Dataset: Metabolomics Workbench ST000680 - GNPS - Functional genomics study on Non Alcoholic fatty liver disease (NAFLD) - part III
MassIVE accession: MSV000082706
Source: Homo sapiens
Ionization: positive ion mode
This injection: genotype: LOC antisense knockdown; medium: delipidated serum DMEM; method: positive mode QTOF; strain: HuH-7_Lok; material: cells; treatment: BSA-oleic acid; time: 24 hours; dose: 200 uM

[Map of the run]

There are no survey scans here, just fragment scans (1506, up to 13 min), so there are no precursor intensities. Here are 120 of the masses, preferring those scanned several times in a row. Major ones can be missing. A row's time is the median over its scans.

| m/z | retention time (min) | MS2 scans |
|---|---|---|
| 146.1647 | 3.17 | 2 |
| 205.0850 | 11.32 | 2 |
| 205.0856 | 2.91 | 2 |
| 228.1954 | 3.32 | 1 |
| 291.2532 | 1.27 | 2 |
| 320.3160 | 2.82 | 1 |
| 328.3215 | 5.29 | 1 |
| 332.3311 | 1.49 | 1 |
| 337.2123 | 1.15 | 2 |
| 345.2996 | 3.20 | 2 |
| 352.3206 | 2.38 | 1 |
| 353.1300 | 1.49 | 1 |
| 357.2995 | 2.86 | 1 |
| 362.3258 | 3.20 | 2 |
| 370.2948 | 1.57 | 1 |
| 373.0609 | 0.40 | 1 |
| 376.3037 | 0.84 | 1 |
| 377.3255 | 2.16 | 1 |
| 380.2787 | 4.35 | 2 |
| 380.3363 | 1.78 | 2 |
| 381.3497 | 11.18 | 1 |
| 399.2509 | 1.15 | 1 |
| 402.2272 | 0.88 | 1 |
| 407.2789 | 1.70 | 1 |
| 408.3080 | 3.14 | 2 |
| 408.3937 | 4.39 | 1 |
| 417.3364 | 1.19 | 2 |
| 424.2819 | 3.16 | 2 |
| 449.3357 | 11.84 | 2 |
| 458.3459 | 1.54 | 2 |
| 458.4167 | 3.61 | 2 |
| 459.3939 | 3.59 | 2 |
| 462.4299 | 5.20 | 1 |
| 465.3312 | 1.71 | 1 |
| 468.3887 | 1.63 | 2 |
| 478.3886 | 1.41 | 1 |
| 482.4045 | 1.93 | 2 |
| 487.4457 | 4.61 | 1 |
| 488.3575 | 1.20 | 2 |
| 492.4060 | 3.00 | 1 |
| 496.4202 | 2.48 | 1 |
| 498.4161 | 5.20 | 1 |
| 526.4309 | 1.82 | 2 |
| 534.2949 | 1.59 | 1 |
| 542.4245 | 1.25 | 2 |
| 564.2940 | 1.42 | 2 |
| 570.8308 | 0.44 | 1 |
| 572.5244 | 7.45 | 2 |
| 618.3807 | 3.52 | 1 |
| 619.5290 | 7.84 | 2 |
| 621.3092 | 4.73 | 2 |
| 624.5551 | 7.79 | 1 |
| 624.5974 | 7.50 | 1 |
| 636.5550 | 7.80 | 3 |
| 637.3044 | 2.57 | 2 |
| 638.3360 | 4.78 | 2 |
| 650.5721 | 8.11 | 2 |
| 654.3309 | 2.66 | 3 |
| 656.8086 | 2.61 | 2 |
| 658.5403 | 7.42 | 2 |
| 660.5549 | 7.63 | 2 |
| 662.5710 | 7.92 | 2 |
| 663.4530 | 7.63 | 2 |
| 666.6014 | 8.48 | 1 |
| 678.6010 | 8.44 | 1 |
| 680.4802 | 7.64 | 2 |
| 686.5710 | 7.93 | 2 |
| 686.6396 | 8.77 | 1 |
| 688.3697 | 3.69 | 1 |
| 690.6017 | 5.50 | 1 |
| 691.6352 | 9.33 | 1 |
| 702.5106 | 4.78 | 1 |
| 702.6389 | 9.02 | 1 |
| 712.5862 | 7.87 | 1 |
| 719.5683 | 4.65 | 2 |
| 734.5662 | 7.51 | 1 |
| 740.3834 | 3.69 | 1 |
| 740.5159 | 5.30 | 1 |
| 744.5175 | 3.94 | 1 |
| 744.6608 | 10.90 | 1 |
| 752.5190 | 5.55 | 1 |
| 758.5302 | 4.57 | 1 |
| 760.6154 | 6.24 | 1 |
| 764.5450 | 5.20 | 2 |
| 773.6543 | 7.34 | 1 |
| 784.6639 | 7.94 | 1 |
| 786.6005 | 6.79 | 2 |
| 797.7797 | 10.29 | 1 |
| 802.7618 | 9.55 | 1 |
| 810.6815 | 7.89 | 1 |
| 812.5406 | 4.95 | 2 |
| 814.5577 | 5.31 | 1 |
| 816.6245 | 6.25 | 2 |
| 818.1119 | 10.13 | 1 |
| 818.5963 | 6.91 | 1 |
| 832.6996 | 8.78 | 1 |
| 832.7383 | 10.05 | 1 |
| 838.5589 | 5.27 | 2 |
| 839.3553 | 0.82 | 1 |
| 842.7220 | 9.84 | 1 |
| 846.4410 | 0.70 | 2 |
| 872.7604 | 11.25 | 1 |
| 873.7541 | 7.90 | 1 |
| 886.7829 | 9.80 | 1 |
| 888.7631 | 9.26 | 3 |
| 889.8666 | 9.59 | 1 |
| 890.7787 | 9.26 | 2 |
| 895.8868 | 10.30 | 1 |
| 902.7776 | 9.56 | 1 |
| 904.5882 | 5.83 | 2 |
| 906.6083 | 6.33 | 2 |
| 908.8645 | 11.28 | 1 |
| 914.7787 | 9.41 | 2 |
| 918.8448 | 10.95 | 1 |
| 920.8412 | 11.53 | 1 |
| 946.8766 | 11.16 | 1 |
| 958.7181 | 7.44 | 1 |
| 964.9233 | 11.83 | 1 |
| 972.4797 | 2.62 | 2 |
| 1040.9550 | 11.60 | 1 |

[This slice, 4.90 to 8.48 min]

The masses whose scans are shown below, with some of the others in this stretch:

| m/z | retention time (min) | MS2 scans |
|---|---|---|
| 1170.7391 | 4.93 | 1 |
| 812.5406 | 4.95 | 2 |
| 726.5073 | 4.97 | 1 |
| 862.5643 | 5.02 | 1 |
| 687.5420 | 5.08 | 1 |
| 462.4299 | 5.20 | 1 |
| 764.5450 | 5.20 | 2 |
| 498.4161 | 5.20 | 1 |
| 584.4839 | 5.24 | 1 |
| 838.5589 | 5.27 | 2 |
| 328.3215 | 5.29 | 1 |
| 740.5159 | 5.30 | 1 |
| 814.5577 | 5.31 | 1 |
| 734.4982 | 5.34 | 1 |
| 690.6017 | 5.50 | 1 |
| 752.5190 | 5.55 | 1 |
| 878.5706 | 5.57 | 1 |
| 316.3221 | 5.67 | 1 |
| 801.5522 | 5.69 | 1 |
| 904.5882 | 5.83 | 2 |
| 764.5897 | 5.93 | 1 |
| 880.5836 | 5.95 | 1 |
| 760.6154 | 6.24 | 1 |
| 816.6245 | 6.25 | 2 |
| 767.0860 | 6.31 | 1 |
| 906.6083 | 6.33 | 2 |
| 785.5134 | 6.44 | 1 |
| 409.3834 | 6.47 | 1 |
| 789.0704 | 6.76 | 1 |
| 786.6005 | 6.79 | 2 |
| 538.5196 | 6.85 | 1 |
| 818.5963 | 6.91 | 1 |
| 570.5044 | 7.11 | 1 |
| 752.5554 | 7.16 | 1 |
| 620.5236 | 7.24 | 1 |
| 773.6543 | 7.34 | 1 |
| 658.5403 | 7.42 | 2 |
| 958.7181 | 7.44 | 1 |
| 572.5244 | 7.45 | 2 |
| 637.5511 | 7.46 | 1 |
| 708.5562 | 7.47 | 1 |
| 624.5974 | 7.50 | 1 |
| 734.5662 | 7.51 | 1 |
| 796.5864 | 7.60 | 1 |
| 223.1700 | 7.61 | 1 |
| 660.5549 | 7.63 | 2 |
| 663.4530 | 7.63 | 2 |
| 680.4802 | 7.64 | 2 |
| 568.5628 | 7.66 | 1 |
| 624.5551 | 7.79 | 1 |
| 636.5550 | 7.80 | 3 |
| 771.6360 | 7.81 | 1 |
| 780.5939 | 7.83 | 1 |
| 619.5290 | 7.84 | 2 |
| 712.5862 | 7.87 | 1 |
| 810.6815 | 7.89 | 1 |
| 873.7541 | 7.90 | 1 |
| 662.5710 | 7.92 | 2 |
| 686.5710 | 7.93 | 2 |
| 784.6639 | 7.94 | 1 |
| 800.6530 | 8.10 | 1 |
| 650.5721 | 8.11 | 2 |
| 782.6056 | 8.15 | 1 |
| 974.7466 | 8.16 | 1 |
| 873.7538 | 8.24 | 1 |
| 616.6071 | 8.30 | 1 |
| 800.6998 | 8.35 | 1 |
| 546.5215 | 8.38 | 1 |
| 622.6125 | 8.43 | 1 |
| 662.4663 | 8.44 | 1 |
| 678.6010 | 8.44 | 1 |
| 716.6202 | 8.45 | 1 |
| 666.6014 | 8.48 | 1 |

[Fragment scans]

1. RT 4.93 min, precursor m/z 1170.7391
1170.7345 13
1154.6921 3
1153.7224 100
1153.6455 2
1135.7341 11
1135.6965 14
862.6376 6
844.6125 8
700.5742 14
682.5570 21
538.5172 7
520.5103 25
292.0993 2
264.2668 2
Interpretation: Likely formula C57H104N2O21 ([M+NH4]+, ion C57H108N3O21+). Estimated probability 0.83. Class: Sphingolipids.
Fragment ions:
862.6376 = C45H88N3O12+
1135.7341 = C57H105N3O19+•
1153.7224 = C57H105N2O21+ (loss of NH3)
1170.7345 = C57H108N3O21+ (precursor)

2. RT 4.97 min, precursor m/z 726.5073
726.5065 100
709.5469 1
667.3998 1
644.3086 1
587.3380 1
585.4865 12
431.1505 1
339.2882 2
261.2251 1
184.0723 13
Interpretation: Composition C40H73NO8P+; not identified further. Estimated probability 0.90.
Fragment ions:
184.0723 = C5H15NO4P+
339.2882 = C21H39O3+
585.4865 = C38H65O4+ (loss of C2H8NO4P)
726.5065 = C40H73NO8P+ (precursor)

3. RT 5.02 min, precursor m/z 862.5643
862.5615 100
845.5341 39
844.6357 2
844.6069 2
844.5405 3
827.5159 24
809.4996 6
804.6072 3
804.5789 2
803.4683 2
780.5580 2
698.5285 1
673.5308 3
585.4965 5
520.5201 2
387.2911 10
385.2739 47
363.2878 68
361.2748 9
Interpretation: Likely formula C48H77O10P ([M+NH4]+, ion C48H81NO10P+). Estimated probability 0.93. Class: Glycerophospholipids.
Fragment ions:
361.2748 = C23H37O3+
363.2878 = C23H39O3+
385.2739 = C25H37O3+
827.5159 = C48H76O9P+ (loss of H2O + NH3)
845.5341 = C48H78O10P+ (loss of NH3)
862.5615 = C48H81NO10P+ (precursor)

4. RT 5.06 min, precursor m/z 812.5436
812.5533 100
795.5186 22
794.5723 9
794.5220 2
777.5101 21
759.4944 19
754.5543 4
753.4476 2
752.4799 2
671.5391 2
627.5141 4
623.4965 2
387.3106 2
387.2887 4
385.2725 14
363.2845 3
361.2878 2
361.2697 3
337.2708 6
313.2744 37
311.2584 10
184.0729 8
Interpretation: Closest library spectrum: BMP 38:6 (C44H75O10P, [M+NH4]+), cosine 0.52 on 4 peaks; too weak to name it. Neutral losses: NH3 to 795.5186, H2O + NH3 to 777.5101.

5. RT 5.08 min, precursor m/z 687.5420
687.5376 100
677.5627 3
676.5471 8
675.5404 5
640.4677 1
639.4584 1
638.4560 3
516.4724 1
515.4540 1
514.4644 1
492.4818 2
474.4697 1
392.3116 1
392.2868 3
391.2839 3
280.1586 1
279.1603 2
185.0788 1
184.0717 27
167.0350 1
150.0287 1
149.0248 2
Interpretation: Level 3: SM 33:2;O2 | C38H75N2O6P | [M+H]+. Only the total of carbons and double bonds is known.

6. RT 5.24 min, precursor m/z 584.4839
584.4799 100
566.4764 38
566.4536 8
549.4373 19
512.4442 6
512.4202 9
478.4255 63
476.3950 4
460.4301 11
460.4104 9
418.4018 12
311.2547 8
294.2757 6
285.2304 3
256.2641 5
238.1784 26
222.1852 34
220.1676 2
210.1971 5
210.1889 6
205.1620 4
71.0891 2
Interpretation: Formula candidates: C34H66NO6+, score 0.72. The first would be C34H65NO6 as [M+H]+. Assuming C34H66NO6+: assigned product ions: 566.4764 C34H64NO5+, 512.4442 C34H58NO2+, 478.4255 C30H56NO3+, 476.3950 C26H54NO6+, 418.4018 C28H52NO+, 256.2641 C16H34NO+, 238.1784 C14H24NO2+, 222.1852 C14H24NO+.

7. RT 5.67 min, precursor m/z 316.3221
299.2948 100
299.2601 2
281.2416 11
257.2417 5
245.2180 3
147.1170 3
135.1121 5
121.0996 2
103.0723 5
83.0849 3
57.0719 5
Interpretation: Formula candidates: C19H42NO2+, score 0.52. Neutral losses: NH3 to 299.2948.

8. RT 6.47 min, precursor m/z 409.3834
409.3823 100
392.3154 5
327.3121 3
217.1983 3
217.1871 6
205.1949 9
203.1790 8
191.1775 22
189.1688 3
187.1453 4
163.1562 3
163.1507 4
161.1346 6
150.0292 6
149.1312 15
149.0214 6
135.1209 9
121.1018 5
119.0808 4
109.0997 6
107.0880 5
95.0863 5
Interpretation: Fragments with one fitting formula: 150.0292 C6H4N3O2+, 121.1018 C9H13+, 119.0808 C4H11N2O2+, 95.0863 C7H11+.

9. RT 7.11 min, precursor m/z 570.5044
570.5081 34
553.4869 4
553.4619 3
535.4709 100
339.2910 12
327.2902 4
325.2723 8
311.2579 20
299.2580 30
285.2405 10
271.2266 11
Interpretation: Likely formula C34H64O5 ([M+NH4]+, ion C34H68NO5+). Estimated probability 0.99. Class: Glycerolipids.
Fragment ions:
271.2266 = C16H31O3+
285.2405 = C17H33O3+
299.2580 = C18H35O3+
311.2579 = C19H35O3+
325.2723 = C20H37O3+
327.2902 = C20H39O3+
339.2910 = C21H39O3+
535.4709 = C34H63O4+ (loss of H2O + NH3)
570.5081 = C34H68NO5+ (precursor)

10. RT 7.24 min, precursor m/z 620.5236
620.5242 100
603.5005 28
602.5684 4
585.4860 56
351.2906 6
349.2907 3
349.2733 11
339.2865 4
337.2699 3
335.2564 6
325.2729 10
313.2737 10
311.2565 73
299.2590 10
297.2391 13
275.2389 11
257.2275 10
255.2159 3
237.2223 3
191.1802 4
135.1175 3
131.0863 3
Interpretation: Fragments are those of a diacylglycerol. Mass fits DG 35:4, C38H66O5, as [M+NH4]+. Only the total of carbons and double bonds is known.
Fragment ions:
135.1175 = C10H15+
191.1802 = C14H23+
237.2223 = C16H29O+
257.2275 = C19H29+
299.2590 = C18H35O3+
311.2565 = C19H35O3+
313.2737 = C19H37O3+
325.2729 = C20H37O3+
335.2564 = C21H35O3+
349.2733 = C22H37O3+
351.2906 = C22H39O3+
585.4860 = C38H65O4+ (loss of H2O + NH3)
603.5005 = C38H67O5+ (loss of NH3)
620.5242 = C38H70NO5+ (precursor)

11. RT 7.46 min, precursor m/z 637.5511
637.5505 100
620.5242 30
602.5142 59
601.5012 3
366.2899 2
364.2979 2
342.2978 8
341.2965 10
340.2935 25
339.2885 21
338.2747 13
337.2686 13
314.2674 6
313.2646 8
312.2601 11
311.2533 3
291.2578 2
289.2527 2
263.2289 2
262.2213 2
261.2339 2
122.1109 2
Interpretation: Neutral losses: NH3 to 620.5242, H2O + NH3 to 602.5142.

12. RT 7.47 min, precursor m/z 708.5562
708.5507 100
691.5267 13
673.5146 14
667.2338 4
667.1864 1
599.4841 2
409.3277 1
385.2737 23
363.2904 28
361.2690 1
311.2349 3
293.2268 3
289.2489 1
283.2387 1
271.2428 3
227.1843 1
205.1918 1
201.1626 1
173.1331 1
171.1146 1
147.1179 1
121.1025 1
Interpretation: Likely formula C45H70O5 ([M+NH4]+, ion C45H74NO5+). Estimated probability 0.98. Class: Glycerolipids.
Fragment ions:
173.1331 = C13H17+
201.1626 = C15H21+
271.2428 = C20H31+
293.2268 = C22H29+
311.2349 = C22H31O+
363.2904 = C23H39O3+
385.2737 = C25H37O3+
599.4841 = C42H63O2+
673.5146 = C45H69O4+ (loss of H2O + NH3)
691.5267 = C45H71O5+ (loss of NH3)
708.5507 = C45H74NO5+ (precursor)

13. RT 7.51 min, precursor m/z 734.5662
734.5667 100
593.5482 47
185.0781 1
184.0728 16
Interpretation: Composition C40H81NO8P+; not identified further. Estimated probability 0.99.
Fragment ions:
184.0728 = C5H15NO4P+
593.5482 = C38H73O4+ (loss of C2H8NO4P)
734.5667 = C40H81NO8P+ (precursor)

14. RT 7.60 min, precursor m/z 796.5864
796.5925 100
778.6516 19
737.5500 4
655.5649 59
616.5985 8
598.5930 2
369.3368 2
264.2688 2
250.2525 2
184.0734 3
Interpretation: phosphatidylethanolamine; PE 40:4; C45H82NO8P; [M+H]+. Only the total of carbons and double bonds is known.
Fragment ions:
264.2688 = C18H34N+
369.3368 = C23H45O3+
616.5985 = C41H78NO2+ (loss of C4H5O6P)
655.5649 = C43H75O4+ (loss of C2H8NO4P)
737.5500 = C43H78O7P+ (loss of C2H5NO)
796.5925 = C45H83NO8P+ (precursor)

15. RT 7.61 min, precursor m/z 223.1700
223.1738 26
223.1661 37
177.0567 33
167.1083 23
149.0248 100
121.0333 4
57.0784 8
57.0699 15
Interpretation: Neutral losses: C4H8 to 167.1083. Fragments with one fitting formula: 57.0699 C4H9+.

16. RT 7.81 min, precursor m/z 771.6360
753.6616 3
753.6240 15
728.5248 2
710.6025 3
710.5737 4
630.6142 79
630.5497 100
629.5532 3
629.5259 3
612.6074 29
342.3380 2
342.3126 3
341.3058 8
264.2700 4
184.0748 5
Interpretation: Likely formula C44H87N2O6P ([M+H]+, ion C44H88N2O6P+). Estimated probability 0.95.
Fragment ions:
184.0748 = C12H10NO+
612.6074 = C42H78NO+
630.6142 = C42H80NO2+ (loss of C2H8NO4P)
753.6240 = C44H86N2O5P+ (loss of H2O)

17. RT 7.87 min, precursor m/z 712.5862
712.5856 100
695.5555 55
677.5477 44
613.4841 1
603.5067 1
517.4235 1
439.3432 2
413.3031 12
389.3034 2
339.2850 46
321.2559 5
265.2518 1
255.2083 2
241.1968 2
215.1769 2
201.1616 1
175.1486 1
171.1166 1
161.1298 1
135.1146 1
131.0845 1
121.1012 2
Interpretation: Likely formula C45H74O5 ([M+NH4]+, ion C45H78NO5+). Estimated probability 0.98. Class: Glycerolipids.
Fragment ions:
321.2559 = C24H33+
389.3034 = C25H41O3+
413.3031 = C27H41O3+
677.5477 = C45H73O4+ (loss of H2O + NH3)
695.5555 = C45H75O5+ (loss of NH3)
712.5856 = C45H78NO5+ (precursor)

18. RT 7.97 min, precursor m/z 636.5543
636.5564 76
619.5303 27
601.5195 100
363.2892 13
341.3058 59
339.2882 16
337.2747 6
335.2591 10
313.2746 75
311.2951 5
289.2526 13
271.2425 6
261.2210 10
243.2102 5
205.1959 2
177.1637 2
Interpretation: [M+NH4]+ of DG 36:3, C39H70O5 (rule-based lipid annotation). Sum composition; the individual chains are not resolved.
Fragment ions:
243.2102 = C18H27+
261.2210 = C18H29O+
271.2425 = C20H31+
289.2526 = C20H33O+
311.2951 = C20H39O2+
313.2746 = C19H37O3+
335.2591 = C21H35O3+
337.2747 = C21H37O3+
339.2882 = C21H39O3+
341.3058 = C21H41O3+
363.2892 = C23H39O3+
601.5195 = C39H69O4+ (loss of H2O + NH3)
619.5303 = C39H71O5+ (loss of NH3)
636.5564 = C39H74NO5+ (precursor)

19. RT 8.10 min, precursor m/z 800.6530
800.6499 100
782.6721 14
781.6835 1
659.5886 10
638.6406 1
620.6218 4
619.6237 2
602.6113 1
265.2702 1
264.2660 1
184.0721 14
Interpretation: Level 3: PC O-38:2 | C46H90NO7P | [M+H]+.
Fragment ions:
184.0721 = C5H15NO4P+
638.6406 = C41H84NO3+ (loss of C5H7O4P)
800.6499 = C46H91NO7P+ (precursor)

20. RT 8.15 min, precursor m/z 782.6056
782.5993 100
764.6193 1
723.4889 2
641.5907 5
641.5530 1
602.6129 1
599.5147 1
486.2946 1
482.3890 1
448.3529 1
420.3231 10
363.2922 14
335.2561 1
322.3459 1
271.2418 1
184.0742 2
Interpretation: Composition C45H85NO7P+; not identified further. Estimated probability 0.98. Class: Glycerophospholipids.
Fragment ions:
271.2418 = C20H31+
322.3459 = C22H44N+
335.2561 = C21H35O3+
363.2922 = C26H37N+•
448.3529 = C24H51NO4P+
486.2946 = C25H45NO6P+
641.5530 = C42H73O4+
782.5993 = C45H85NO7P+ (precursor)

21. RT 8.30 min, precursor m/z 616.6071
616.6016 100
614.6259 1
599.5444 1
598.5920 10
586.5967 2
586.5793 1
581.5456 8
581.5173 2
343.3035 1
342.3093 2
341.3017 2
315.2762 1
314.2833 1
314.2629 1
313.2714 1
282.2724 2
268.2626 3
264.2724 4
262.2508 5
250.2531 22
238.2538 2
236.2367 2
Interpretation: Likely formula C41H79NO3 ([M+H-H2O]+, ion C41H78NO2+). Estimated probability 0.97. Class: Sphingolipids.
Fragment ions:
236.2367 = C16H30N+
238.2538 = C16H32N+
250.2531 = C17H32N+
268.2626 = C17H34NO+
598.5920 = C41H76NO+ (loss of H2O)
616.6016 = C41H78NO2+ (precursor)

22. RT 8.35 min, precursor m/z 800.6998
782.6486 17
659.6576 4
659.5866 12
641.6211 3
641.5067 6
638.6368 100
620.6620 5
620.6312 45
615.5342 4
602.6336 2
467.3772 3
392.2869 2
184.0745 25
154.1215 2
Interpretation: Tentatively the lipid HexCer 41:0;O2 (C47H93NO8, [M+H]+). Estimated probability 0.65.
Fragment ions:
620.6312 = C41H82NO2+ (loss of C6H12O6)
638.6368 = C45H82O+•

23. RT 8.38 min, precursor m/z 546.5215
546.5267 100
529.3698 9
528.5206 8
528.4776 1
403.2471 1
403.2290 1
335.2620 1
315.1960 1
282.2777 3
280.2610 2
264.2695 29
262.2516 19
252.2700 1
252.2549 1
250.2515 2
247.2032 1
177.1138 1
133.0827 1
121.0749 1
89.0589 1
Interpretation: ceramide; Cer 36:2;O2; C36H69NO3; [M+H-H2O]+. Only the total of carbons and double bonds is known.
Fragment ions:
250.2515 = C17H32N+
262.2516 = C18H32N+
264.2695 = C18H34N+
282.2777 = C18H36NO+
546.5267 = C36H68NO2+ (precursor)

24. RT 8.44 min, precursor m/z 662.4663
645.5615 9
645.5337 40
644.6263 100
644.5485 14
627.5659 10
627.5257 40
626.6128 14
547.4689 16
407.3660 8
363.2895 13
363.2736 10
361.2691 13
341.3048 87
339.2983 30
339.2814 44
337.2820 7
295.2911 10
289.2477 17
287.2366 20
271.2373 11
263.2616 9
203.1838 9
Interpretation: Tentative composition C31H68NO13+. The call may need more than this one scan.

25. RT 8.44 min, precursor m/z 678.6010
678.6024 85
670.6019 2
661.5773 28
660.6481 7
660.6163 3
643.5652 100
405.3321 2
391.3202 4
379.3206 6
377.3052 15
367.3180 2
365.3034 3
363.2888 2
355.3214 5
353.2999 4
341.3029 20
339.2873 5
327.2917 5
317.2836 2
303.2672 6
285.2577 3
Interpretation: diacylglycerol; DG 18:0_21:3; C42H76O5; [M+NH4]+. Double-bond positions are not determined.
Fragment ions:
303.2672 = C21H35O+
339.2873 = C21H39O3+
341.3029 = C21H41O3+
355.3214 = C22H43O3+
377.3052 = C24H41O3+
379.3206 = C24H43O3+
391.3202 = C25H43O3+
643.5652 = C42H75O4+ (loss of H2O + NH3)
661.5773 = C42H77O5+ (loss of NH3)
678.6024 = C42H80NO5+ (precursor)

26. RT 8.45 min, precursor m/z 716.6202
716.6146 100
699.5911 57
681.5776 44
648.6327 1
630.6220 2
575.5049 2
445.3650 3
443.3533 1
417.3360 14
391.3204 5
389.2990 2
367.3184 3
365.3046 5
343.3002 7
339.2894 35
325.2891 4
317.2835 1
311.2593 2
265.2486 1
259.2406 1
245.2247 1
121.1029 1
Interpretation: DG 42:5, C45H78O5, [M+NH4]+; diacylglycerol by its class-specific fragments.
Fragment ions:
325.2891 = C24H37+
339.2894 = C21H39O3+
343.3002 = C24H39O+
365.3046 = C23H41O3+
367.3184 = C23H43O3+
391.3204 = C25H43O3+
417.3360 = C27H45O3+
445.3650 = C29H49O3+
681.5776 = C45H77O4+ (loss of H2O + NH3)
699.5911 = C45H79O5+ (loss of NH3)
716.6146 = C45H82NO5+ (precursor)

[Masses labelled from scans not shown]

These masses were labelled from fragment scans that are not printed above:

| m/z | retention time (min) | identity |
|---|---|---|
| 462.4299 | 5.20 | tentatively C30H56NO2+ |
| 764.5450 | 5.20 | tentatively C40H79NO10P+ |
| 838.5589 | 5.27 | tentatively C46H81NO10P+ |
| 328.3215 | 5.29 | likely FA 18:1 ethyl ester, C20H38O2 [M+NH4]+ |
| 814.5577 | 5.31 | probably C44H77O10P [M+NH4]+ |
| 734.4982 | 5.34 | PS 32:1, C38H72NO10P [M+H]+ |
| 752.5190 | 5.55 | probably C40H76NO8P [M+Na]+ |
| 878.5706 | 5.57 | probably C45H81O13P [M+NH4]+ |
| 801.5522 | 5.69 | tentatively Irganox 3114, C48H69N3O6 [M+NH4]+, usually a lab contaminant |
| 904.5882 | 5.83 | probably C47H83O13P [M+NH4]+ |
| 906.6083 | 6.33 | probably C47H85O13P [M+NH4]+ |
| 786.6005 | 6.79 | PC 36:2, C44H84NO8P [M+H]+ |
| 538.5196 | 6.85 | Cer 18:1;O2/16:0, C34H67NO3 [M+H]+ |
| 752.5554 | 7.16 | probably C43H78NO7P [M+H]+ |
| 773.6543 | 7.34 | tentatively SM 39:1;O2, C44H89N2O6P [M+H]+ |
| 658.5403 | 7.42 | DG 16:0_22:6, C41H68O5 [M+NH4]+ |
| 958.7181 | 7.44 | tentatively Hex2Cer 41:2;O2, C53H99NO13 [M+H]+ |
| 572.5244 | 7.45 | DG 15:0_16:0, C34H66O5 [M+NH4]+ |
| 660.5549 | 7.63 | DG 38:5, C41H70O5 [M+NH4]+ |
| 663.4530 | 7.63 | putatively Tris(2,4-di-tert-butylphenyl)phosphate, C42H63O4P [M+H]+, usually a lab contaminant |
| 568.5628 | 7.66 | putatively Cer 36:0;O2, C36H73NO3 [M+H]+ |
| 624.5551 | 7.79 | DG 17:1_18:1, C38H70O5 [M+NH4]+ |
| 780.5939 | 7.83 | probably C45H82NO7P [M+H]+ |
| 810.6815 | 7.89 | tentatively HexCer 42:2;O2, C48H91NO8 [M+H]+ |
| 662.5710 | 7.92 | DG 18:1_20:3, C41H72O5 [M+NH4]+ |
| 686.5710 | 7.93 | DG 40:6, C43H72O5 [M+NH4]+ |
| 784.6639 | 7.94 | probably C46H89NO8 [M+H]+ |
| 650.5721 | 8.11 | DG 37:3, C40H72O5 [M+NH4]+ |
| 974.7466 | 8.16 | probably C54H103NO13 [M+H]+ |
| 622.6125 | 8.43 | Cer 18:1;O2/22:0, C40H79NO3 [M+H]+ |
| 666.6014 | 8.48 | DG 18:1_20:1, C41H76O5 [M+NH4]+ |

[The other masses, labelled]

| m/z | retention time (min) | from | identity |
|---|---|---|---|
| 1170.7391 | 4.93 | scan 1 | probably C57H104N2O21 [M+NH4]+ |
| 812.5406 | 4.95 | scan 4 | unassigned |
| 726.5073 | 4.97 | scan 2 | C40H73NO8P+ |
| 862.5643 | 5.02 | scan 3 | probably C48H77O10P [M+NH4]+ |
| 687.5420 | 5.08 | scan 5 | SM 33:2;O2, C38H75N2O6P [M+H]+ |
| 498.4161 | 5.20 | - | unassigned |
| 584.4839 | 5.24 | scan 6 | unassigned |
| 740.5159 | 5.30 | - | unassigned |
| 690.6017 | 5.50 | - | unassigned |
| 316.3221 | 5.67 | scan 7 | unassigned |
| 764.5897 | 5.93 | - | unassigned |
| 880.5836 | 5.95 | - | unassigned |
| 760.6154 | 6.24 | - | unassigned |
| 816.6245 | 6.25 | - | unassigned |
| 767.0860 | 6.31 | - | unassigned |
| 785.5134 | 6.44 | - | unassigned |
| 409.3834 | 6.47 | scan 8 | unassigned |
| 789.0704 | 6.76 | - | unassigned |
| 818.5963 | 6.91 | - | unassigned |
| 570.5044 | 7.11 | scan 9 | probably C34H64O5 [M+NH4]+ |
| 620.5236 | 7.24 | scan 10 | DG 35:4, C38H66O5 [M+NH4]+ |
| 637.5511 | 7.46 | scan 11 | unassigned |
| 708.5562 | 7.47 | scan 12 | probably C45H70O5 [M+NH4]+ |
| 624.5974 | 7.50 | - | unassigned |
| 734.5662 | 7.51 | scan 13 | C40H81NO8P+ |
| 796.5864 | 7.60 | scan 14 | PE 40:4, C45H82NO8P [M+H]+ |
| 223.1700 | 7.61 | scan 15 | unassigned |
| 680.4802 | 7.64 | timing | probably [M+NH4]+ of the molecule that gives 663.4530 (putatively Tris(2,4-di-tert-butylphenyl)phosphate), usually a lab contaminant |
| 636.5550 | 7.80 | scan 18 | DG 36:3, C39H70O5 [M+NH4]+ |
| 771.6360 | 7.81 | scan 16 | probably C44H87N2O6P [M+H]+ |
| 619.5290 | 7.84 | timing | probably [M+H]+ of the molecule that gives 636.5550 (DG 36:3) |
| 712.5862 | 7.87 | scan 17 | probably C45H74O5 [M+NH4]+ |
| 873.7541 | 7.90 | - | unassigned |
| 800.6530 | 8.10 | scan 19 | PC O-38:2, C46H90NO7P [M+H]+ |
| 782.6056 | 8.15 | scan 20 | C45H85NO7P+ |
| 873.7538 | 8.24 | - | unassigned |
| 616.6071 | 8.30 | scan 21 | probably C41H79NO3 [M+H-H2O]+ |
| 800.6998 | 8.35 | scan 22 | tentatively HexCer 41:0;O2, C47H93NO8 [M+H]+ |
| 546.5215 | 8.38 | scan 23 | Cer 36:2;O2, C36H69NO3 [M+H-H2O]+ |
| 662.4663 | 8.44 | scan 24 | tentatively C31H68NO13+ |
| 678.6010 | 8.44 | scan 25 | DG 18:0_21:3, C42H76O5 [M+NH4]+ |
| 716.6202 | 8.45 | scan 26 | DG 42:5, C45H78O5 [M+NH4]+ |

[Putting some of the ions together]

- At 7.63 min, 2 masses probably come from one molecule, putatively Tris(2,4-di-tert-butylphenyl)phosphate (C42H63O4P), usually a lab contaminant: 663.4530 [M+H]+ and 680.4802 [M+NH4]+.
- At 7.80 min, 2 masses probably come from one molecule, DG 36:3 (C39H70O5): 636.5550 [M+NH4]+ and 619.5290 [M+H]+.